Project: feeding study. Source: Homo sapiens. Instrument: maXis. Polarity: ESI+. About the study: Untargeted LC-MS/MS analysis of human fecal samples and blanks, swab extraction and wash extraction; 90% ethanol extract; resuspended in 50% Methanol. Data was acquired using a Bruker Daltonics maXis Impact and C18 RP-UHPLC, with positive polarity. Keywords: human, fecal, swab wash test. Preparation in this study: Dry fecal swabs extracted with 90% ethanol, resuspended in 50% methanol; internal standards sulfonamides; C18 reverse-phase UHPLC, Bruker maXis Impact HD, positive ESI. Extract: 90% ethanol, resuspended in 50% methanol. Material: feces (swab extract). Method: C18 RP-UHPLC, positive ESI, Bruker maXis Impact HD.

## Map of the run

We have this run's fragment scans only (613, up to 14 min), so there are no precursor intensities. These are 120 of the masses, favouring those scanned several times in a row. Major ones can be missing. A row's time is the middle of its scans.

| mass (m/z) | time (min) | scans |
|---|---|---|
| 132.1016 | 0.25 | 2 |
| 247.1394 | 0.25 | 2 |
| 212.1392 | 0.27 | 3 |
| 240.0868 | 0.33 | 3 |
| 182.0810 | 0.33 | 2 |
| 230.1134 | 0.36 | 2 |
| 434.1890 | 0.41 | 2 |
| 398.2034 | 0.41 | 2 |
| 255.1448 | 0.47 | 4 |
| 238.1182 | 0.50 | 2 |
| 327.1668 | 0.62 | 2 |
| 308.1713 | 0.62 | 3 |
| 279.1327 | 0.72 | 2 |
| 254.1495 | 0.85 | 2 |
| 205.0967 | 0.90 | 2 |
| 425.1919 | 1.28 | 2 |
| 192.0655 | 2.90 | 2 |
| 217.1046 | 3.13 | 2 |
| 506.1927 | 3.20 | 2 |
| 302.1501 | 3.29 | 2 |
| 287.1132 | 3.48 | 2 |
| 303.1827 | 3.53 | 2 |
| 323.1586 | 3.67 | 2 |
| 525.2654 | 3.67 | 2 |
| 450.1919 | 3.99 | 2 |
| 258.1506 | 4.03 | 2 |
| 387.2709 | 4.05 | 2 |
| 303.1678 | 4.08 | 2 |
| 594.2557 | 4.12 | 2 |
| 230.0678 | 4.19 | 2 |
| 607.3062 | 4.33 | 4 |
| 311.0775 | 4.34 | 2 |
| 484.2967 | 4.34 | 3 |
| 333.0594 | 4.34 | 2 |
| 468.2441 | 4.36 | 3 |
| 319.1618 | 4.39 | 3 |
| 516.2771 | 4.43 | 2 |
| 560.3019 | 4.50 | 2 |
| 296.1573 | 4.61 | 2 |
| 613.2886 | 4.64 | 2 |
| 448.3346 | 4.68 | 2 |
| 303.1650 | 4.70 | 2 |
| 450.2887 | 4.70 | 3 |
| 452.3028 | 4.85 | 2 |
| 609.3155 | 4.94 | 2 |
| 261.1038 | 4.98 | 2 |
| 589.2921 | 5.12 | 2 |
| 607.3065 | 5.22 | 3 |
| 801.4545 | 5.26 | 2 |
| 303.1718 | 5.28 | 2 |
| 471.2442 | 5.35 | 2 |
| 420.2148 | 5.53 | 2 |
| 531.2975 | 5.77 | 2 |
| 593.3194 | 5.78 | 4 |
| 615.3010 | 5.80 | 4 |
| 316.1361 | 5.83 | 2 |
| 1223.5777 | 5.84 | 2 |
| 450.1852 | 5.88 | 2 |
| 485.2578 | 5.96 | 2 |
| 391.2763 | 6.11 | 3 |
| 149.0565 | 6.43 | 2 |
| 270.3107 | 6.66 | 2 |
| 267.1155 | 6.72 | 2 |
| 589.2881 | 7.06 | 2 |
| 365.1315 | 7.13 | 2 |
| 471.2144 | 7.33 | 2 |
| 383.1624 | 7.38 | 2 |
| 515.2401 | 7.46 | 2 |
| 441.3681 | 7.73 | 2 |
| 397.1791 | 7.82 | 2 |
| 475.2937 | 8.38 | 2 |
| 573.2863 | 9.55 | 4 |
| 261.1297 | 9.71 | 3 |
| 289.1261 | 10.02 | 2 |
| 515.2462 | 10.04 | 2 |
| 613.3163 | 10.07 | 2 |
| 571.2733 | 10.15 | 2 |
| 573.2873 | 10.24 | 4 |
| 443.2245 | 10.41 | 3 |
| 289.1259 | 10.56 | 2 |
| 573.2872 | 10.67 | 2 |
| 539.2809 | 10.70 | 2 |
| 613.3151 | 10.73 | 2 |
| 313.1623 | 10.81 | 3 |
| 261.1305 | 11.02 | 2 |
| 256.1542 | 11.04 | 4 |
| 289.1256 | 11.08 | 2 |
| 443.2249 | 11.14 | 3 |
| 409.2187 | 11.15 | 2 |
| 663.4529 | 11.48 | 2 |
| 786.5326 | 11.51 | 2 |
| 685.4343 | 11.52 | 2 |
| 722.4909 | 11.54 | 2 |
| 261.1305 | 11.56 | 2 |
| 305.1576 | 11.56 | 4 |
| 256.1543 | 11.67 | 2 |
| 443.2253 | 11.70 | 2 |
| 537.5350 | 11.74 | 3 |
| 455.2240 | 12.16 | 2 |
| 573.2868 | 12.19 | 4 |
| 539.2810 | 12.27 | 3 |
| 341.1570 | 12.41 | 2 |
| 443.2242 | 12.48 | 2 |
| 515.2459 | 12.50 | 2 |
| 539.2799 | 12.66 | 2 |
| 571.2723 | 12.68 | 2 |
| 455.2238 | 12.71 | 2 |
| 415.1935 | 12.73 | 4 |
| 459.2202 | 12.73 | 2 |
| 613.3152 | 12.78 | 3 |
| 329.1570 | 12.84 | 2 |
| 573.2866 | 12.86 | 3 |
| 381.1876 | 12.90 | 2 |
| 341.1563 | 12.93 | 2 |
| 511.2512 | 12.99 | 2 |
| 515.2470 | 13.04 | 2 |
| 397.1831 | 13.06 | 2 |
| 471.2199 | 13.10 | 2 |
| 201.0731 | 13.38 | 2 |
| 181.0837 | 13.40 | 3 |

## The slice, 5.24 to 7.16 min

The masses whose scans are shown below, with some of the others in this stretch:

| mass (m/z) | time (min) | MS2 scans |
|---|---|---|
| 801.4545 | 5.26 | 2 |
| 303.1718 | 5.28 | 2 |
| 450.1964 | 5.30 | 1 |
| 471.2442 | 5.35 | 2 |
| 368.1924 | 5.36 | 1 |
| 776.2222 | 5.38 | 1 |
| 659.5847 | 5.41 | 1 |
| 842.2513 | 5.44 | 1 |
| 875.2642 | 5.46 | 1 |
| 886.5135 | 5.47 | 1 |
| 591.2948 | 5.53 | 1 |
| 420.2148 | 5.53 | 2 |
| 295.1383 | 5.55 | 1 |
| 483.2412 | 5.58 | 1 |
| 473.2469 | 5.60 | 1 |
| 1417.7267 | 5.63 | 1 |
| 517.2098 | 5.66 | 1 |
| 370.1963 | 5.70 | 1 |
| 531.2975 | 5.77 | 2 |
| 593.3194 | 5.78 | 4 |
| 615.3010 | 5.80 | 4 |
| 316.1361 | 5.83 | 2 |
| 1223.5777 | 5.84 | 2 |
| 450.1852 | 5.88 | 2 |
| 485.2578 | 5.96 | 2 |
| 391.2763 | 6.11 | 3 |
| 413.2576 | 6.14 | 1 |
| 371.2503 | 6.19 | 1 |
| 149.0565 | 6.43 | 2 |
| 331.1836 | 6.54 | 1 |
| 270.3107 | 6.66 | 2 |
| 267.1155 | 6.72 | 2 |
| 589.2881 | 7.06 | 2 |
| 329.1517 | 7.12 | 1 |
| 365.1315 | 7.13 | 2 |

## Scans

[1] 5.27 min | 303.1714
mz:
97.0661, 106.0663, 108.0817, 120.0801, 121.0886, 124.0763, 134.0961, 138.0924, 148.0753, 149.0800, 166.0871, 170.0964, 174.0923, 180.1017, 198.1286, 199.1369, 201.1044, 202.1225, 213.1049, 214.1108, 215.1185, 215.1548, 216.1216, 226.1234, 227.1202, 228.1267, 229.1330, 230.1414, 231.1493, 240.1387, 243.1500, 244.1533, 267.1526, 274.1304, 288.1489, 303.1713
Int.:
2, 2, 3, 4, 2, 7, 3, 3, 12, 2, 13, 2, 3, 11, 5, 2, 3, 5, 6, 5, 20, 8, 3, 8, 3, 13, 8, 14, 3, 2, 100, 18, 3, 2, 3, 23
Tentatively CCC1=C(C)C(=O)NC1=Cc1[nH]c(C)c(CCC(=O)O)c1C or a related isomer (C17H22N2O3, [M+H]+). (p = 0.52). Likely class: Tetrapyrroles and derivatives.
Ranked candidates for C17H22N2O3 [M+H]+:
CCC1=C(C)C(=O)NC1=Cc1[nH]c(C)c(CCC(=O)O)c1C 0.20
CCC1=C(CC)C(=Cc2[nH]cc(CCC(=O)O)c2C)NC1=O 0.04
CCC1=C(C)C(=O)NC1=Cc1cc(C)c(CCCC(=O)O)[nH]1 0.03
other 0.73
Assigned peaks:
124.0763 C7H10NO+
148.0753 C9H10NO+
166.0871 C9H12NO2+
180.1017 C10H14NO2+
198.1286 C14H16N+
202.1225 C13H16NO+
215.1185 C13H15N2O+
215.1548 C14H19N2+
226.1234 C15H16NO+
229.1330 C14H17N2O+
243.1500 C15H19N2O+
303.1713 precursor

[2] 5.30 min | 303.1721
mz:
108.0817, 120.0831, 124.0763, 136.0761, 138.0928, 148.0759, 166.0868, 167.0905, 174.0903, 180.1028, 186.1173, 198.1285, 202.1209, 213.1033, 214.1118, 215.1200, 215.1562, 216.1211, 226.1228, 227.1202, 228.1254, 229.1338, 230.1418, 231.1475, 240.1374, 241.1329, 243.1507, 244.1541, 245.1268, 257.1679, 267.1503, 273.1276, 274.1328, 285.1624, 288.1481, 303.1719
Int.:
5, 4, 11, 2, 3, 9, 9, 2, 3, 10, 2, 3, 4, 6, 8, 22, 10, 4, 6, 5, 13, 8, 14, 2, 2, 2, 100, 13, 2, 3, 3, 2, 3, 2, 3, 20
Tentatively CCC1=C(C)C(=O)NC1=Cc1[nH]c(C)c(CCC(=O)O)c1C or a related isomer (C17H22N2O3, [M+H]+). (p = 0.52).
Ranked candidates for C17H22N2O3 [M+H]+:
CCC1=C(C)C(=O)NC1=Cc1[nH]c(C)c(CCC(=O)O)c1C 0.20
CCC1=C(CC)C(=Cc2[nH]cc(CCC(=O)O)c2C)NC1=O 0.04
CCC1=C(C)C(=O)NC1=Cc1cc(C)c(CCCC(=O)O)[nH]1 0.03
other 0.73
Assigned peaks:
108.0817 C7H10N+
124.0763 C7H10NO+
148.0759 C9H10NO+
166.0868 C9H12NO2+
180.1028 C10H14NO2+
213.1033 C13H13N2O+
215.1200 C13H15N2O+
215.1562 C14H19N2+
226.1228 C15H16NO+
227.1202 C14H15N2O+
229.1338 C14H17N2O+
243.1507 C15H19N2O+
303.1719 precursor

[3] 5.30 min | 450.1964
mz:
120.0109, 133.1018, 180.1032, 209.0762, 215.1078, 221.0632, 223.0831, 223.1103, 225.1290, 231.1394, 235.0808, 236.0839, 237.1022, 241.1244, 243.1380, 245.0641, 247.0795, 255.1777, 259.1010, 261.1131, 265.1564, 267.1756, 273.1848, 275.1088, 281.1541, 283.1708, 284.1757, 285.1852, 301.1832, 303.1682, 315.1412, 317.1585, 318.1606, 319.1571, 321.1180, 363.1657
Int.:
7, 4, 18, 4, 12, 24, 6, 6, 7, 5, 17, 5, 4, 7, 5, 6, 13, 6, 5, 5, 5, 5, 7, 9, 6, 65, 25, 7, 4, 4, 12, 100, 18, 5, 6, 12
C23H32NO6S+; most likely C23H31NO6S as [M+H]+. No structure assigned. (p = 0.84).
Assigned peaks:
120.0109 C3H6NO2S+
133.1018 C10H13+
180.1032 C10H14NO2+
221.0632 C12H13O2S+
223.1103 C16H15O+
235.0808 C13H15O2S+
243.1380 C16H19O2+
245.0641 C14H13O2S+
247.0795 C14H15O2S+
255.1777 C15H27OS+
259.1010 C12H19O4S+
265.1564 C19H21O+
273.1848 C18H25O2+
275.1088 C16H19O2S+
285.1852 C19H25O2+
317.1585 C19H25O2S+

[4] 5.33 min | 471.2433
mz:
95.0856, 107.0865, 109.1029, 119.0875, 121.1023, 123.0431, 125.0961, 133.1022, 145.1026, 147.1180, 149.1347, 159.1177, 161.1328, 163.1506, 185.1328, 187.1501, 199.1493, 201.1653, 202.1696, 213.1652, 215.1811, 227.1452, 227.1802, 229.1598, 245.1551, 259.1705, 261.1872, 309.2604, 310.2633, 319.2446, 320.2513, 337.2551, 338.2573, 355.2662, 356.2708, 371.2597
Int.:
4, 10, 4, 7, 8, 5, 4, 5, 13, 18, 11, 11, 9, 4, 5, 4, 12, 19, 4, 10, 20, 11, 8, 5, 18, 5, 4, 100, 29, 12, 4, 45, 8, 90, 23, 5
C24H39O7S+; most likely C24H38O7S as [M+H]+. No structure assigned. (p = 0.85).
Ranked candidates for C24H38O7S [M+H]+:
CC(CCC(=O)O)C1CCC2C3CCC4CC(OS(=O)(=O)O)CCC4(C)C3CC(=O)C12C (in silico) 0.13
other 0.87
Assigned peaks:
95.0856 C7H11+
107.0865 C8H11+
119.0875 C6H15S+
121.1023 C9H13+
125.0961 C8H13O+
133.1022 C10H13+
145.1026 C11H13+
147.1180 C11H15+
159.1177 C12H15+
161.1328 C12H17+
185.1328 C14H17+
199.1493 C15H19+
227.1802 C17H23+
355.2662 C21H39O2S+

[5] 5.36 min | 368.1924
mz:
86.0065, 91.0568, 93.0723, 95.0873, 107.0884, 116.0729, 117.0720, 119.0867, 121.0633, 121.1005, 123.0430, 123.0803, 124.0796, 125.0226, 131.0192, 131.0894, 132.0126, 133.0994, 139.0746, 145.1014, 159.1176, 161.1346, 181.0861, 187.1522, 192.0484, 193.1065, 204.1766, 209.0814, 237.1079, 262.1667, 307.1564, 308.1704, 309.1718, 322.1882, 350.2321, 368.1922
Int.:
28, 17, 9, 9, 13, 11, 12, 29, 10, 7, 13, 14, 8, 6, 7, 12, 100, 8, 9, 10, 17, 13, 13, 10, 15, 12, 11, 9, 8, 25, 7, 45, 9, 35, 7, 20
C19H30NO4S+; most likely C19H29NO4S as [M+H]+. No structure assigned. A better scan would help confirm this. (p = 0.84).
Assigned peaks:
86.0065 C3H4NS+
91.0568 C4H11S+
117.0720 C6H13S+
119.0867 C9H11+
121.0633 C8H9O+
121.1005 C9H13+
125.0226 C6H5O3+
131.0894 C7H15S+
132.0126 C4H6NO2S+
139.0746 C8H11O2+
145.1014 C11H13+
159.1176 C12H15+
161.1346 C9H21S+
187.1522 C11H23S+
192.0484 C10H10NOS+
193.1065 C12H17S+
308.1704 C17H26NO2S+
368.1922 precursor

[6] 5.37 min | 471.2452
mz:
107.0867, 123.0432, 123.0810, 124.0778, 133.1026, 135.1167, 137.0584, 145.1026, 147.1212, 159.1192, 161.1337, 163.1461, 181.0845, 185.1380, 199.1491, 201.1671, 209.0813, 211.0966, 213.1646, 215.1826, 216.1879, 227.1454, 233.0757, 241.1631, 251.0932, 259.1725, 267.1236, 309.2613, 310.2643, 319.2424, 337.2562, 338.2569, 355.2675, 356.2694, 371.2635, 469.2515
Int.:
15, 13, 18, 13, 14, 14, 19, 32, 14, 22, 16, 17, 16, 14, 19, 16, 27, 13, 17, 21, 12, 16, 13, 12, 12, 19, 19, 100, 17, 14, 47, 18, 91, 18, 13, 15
C24H39O7S+; most likely C24H38O7S as [M+H]+. No structure assigned. (p = 0.80).
Ranked candidates for C24H38O7S [M+H]+:
CC(CCC(=O)O)C1CCC2C3CCC4CC(OS(=O)(=O)O)CCC4(C)C3CC(=O)C12C (in silico) 0.13
other 0.87
Assigned peaks:
107.0867 C8H11+
133.1026 C10H13+
135.1167 C10H15+
145.1026 C11H13+
147.1212 C8H19S+
159.1192 C9H19S+
161.1337 C12H17+
199.1491 C15H19+
201.1671 C12H25S+
211.0966 C11H15O4+
213.1646 C16H21+
215.1826 C13H27S+
241.1631 C14H25OS+
259.1725 C14H27O2S+
309.2613 C20H37S+
319.2424 C21H35S+
355.2675 C21H39O2S+
371.2635 C21H39O3S+

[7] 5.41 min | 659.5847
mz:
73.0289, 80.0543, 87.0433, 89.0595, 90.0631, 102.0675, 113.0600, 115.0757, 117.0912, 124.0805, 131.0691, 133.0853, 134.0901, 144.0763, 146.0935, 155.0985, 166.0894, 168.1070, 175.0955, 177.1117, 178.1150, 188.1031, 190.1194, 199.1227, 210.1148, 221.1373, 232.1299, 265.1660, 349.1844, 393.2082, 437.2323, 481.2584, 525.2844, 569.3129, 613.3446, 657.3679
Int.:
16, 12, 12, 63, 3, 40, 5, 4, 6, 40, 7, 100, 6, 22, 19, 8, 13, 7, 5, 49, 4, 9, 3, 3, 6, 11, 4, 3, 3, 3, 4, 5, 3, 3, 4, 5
Small ions: 89.0595 C4H9O2+, 87.0433 C4H7O2+, 73.0289 C3H5O2+. Commonly read as 89.0595 (polyethylene glycol unit), though other structures fit. Formula: undetermined. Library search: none.

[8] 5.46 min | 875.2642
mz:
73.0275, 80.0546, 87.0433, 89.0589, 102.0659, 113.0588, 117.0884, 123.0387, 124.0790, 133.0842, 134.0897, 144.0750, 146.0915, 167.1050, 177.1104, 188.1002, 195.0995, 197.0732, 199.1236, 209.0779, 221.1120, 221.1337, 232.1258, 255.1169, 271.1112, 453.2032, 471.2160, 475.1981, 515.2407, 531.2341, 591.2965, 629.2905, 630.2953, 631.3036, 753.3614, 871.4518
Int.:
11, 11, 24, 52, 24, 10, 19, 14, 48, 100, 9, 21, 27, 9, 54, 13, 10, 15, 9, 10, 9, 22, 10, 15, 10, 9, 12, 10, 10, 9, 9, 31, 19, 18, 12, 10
Small ions: 89.0589 C4H9O2+, 87.0433 C4H7O2+, 73.0275 C3H5O2+. Commonly read as 89.0589 (polyethylene glycol unit), though other structures fit. Formula: undetermined. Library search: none.

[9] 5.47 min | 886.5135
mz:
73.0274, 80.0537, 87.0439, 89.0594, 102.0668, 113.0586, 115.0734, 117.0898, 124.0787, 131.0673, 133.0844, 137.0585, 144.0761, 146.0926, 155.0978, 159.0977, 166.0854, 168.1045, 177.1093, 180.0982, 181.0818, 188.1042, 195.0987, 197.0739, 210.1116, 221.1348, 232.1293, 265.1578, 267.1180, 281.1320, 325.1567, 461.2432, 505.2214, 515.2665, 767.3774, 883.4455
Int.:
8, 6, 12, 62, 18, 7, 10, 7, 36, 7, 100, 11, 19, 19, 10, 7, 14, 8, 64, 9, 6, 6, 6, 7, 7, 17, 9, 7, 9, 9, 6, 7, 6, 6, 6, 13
Small ions: 89.0594 C4H9O2+, 87.0439 C4H7O2+, 73.0274 C3H5O2+. Commonly read as 89.0594 (polyethylene glycol unit), though other structures fit. Formula: undetermined. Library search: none.

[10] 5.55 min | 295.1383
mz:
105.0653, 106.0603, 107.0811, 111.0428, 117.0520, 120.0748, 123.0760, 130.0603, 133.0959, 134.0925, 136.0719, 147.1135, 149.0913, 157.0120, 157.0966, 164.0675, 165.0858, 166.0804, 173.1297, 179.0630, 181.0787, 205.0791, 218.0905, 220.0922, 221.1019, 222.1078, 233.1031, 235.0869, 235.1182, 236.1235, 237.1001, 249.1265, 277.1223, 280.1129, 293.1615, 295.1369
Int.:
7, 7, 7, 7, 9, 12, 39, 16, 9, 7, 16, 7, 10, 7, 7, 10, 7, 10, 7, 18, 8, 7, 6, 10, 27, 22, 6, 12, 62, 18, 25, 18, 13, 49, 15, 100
Mass differences fit C2H4O2 to 235.1182. Small ions: 133.0959 C5H13N2O2+. Formula: undetermined. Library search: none.

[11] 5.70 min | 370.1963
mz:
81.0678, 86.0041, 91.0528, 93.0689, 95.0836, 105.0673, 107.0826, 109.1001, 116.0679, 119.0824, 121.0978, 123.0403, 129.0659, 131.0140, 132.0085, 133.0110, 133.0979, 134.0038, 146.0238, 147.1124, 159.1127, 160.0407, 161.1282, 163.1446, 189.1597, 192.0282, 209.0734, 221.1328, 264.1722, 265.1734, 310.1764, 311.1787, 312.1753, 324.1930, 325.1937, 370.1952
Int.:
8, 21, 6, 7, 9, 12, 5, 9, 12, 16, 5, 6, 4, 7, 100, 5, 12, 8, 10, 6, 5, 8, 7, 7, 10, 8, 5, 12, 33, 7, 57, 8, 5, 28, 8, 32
Mass differences fit CH2O2 to 324.1930, C2H4O2 to 310.1764. Formula: undetermined. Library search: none.

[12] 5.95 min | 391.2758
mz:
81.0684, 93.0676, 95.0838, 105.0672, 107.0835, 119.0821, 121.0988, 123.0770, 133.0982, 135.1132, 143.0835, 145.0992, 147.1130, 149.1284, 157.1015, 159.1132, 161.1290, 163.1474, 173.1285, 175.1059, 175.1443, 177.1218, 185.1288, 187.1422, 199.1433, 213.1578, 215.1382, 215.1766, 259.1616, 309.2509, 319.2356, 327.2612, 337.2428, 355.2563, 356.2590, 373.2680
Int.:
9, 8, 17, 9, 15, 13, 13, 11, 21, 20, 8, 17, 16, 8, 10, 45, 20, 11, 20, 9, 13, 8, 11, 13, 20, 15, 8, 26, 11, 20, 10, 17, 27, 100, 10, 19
Mass differences fit H2O to 373.2680, 2 H2O to 355.2563, 3 H2O to 337.2428, CH2O2 + H2O to 327.2612. Small ions: 157.1015 C12H13+. Formula: undetermined. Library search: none.

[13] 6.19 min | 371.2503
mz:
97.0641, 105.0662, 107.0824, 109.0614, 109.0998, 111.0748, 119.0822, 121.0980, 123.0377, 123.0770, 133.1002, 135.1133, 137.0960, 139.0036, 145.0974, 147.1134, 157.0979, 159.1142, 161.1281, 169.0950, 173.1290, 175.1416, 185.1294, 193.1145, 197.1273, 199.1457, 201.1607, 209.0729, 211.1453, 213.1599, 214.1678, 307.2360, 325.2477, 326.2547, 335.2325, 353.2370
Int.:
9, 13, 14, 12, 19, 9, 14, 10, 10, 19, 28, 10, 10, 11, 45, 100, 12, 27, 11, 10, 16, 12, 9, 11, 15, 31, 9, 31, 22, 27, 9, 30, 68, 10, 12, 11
Mass differences fit H2O to 353.2370, CH2O2 + H2O to 307.2360. Candidate ion formulas, none certain: C19H35N2O5+ 0.34. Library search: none.

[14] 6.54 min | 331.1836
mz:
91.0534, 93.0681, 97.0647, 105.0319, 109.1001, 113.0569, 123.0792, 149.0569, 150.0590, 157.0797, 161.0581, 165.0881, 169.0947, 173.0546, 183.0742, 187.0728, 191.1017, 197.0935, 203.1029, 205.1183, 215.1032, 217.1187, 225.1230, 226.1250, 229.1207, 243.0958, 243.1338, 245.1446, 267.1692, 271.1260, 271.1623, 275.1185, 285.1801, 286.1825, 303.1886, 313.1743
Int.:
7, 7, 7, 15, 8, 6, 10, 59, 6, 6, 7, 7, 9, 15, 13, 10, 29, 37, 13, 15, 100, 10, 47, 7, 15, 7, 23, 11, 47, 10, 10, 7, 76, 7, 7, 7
Mass differences fit CH2O2 to 285.1801, CH2O2 + H2O to 267.1692. Formula: undetermined. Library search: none.

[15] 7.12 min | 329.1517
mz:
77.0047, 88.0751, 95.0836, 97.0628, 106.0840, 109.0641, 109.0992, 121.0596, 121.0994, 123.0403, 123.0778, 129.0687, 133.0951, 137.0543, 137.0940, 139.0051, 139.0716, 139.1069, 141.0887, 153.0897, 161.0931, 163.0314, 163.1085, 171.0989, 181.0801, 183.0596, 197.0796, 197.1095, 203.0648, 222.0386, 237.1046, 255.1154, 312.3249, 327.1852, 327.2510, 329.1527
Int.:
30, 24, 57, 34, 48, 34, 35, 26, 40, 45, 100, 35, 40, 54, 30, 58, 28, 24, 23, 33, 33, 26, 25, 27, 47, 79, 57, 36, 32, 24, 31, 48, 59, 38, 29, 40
Mass differences fit C5H8O4 to 197.1095. Small ions: 88.0751 C4H10NO+. Formula: undetermined. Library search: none.

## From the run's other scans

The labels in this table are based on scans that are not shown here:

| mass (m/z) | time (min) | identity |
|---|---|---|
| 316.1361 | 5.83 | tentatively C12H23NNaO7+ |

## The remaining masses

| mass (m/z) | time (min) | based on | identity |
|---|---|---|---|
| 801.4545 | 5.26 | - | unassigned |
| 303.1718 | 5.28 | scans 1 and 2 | tentatively CCC1=C(C)C(=O)NC1=Cc1[nH]c(C)c(CCC(=O)O)c1C or an isomer, C17H22N2O3 [M+H]+ |
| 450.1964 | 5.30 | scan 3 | probably C23H31NO6S [M+H]+ |
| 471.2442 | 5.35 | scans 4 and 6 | probably C24H38O7S [M+H]+ |
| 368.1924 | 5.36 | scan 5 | probably C19H29NO4S [M+H]+ |
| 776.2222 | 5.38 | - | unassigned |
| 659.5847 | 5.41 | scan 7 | unassigned |
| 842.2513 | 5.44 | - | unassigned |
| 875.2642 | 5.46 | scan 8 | unassigned |
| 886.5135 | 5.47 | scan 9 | unassigned |
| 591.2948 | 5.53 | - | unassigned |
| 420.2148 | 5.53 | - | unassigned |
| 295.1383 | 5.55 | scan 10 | unassigned |
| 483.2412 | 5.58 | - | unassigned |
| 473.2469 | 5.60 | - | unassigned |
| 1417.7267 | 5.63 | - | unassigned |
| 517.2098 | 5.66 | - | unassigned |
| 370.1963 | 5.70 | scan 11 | unassigned |
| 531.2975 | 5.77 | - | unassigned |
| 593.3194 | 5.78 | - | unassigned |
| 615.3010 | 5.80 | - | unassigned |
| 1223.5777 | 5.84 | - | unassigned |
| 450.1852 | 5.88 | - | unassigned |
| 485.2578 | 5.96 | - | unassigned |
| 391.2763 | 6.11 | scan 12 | unassigned |
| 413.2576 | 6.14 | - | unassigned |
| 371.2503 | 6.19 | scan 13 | unassigned |
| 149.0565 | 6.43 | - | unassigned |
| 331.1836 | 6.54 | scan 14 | unassigned |
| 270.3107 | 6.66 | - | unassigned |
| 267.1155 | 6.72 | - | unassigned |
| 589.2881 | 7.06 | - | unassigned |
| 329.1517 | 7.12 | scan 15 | unassigned |
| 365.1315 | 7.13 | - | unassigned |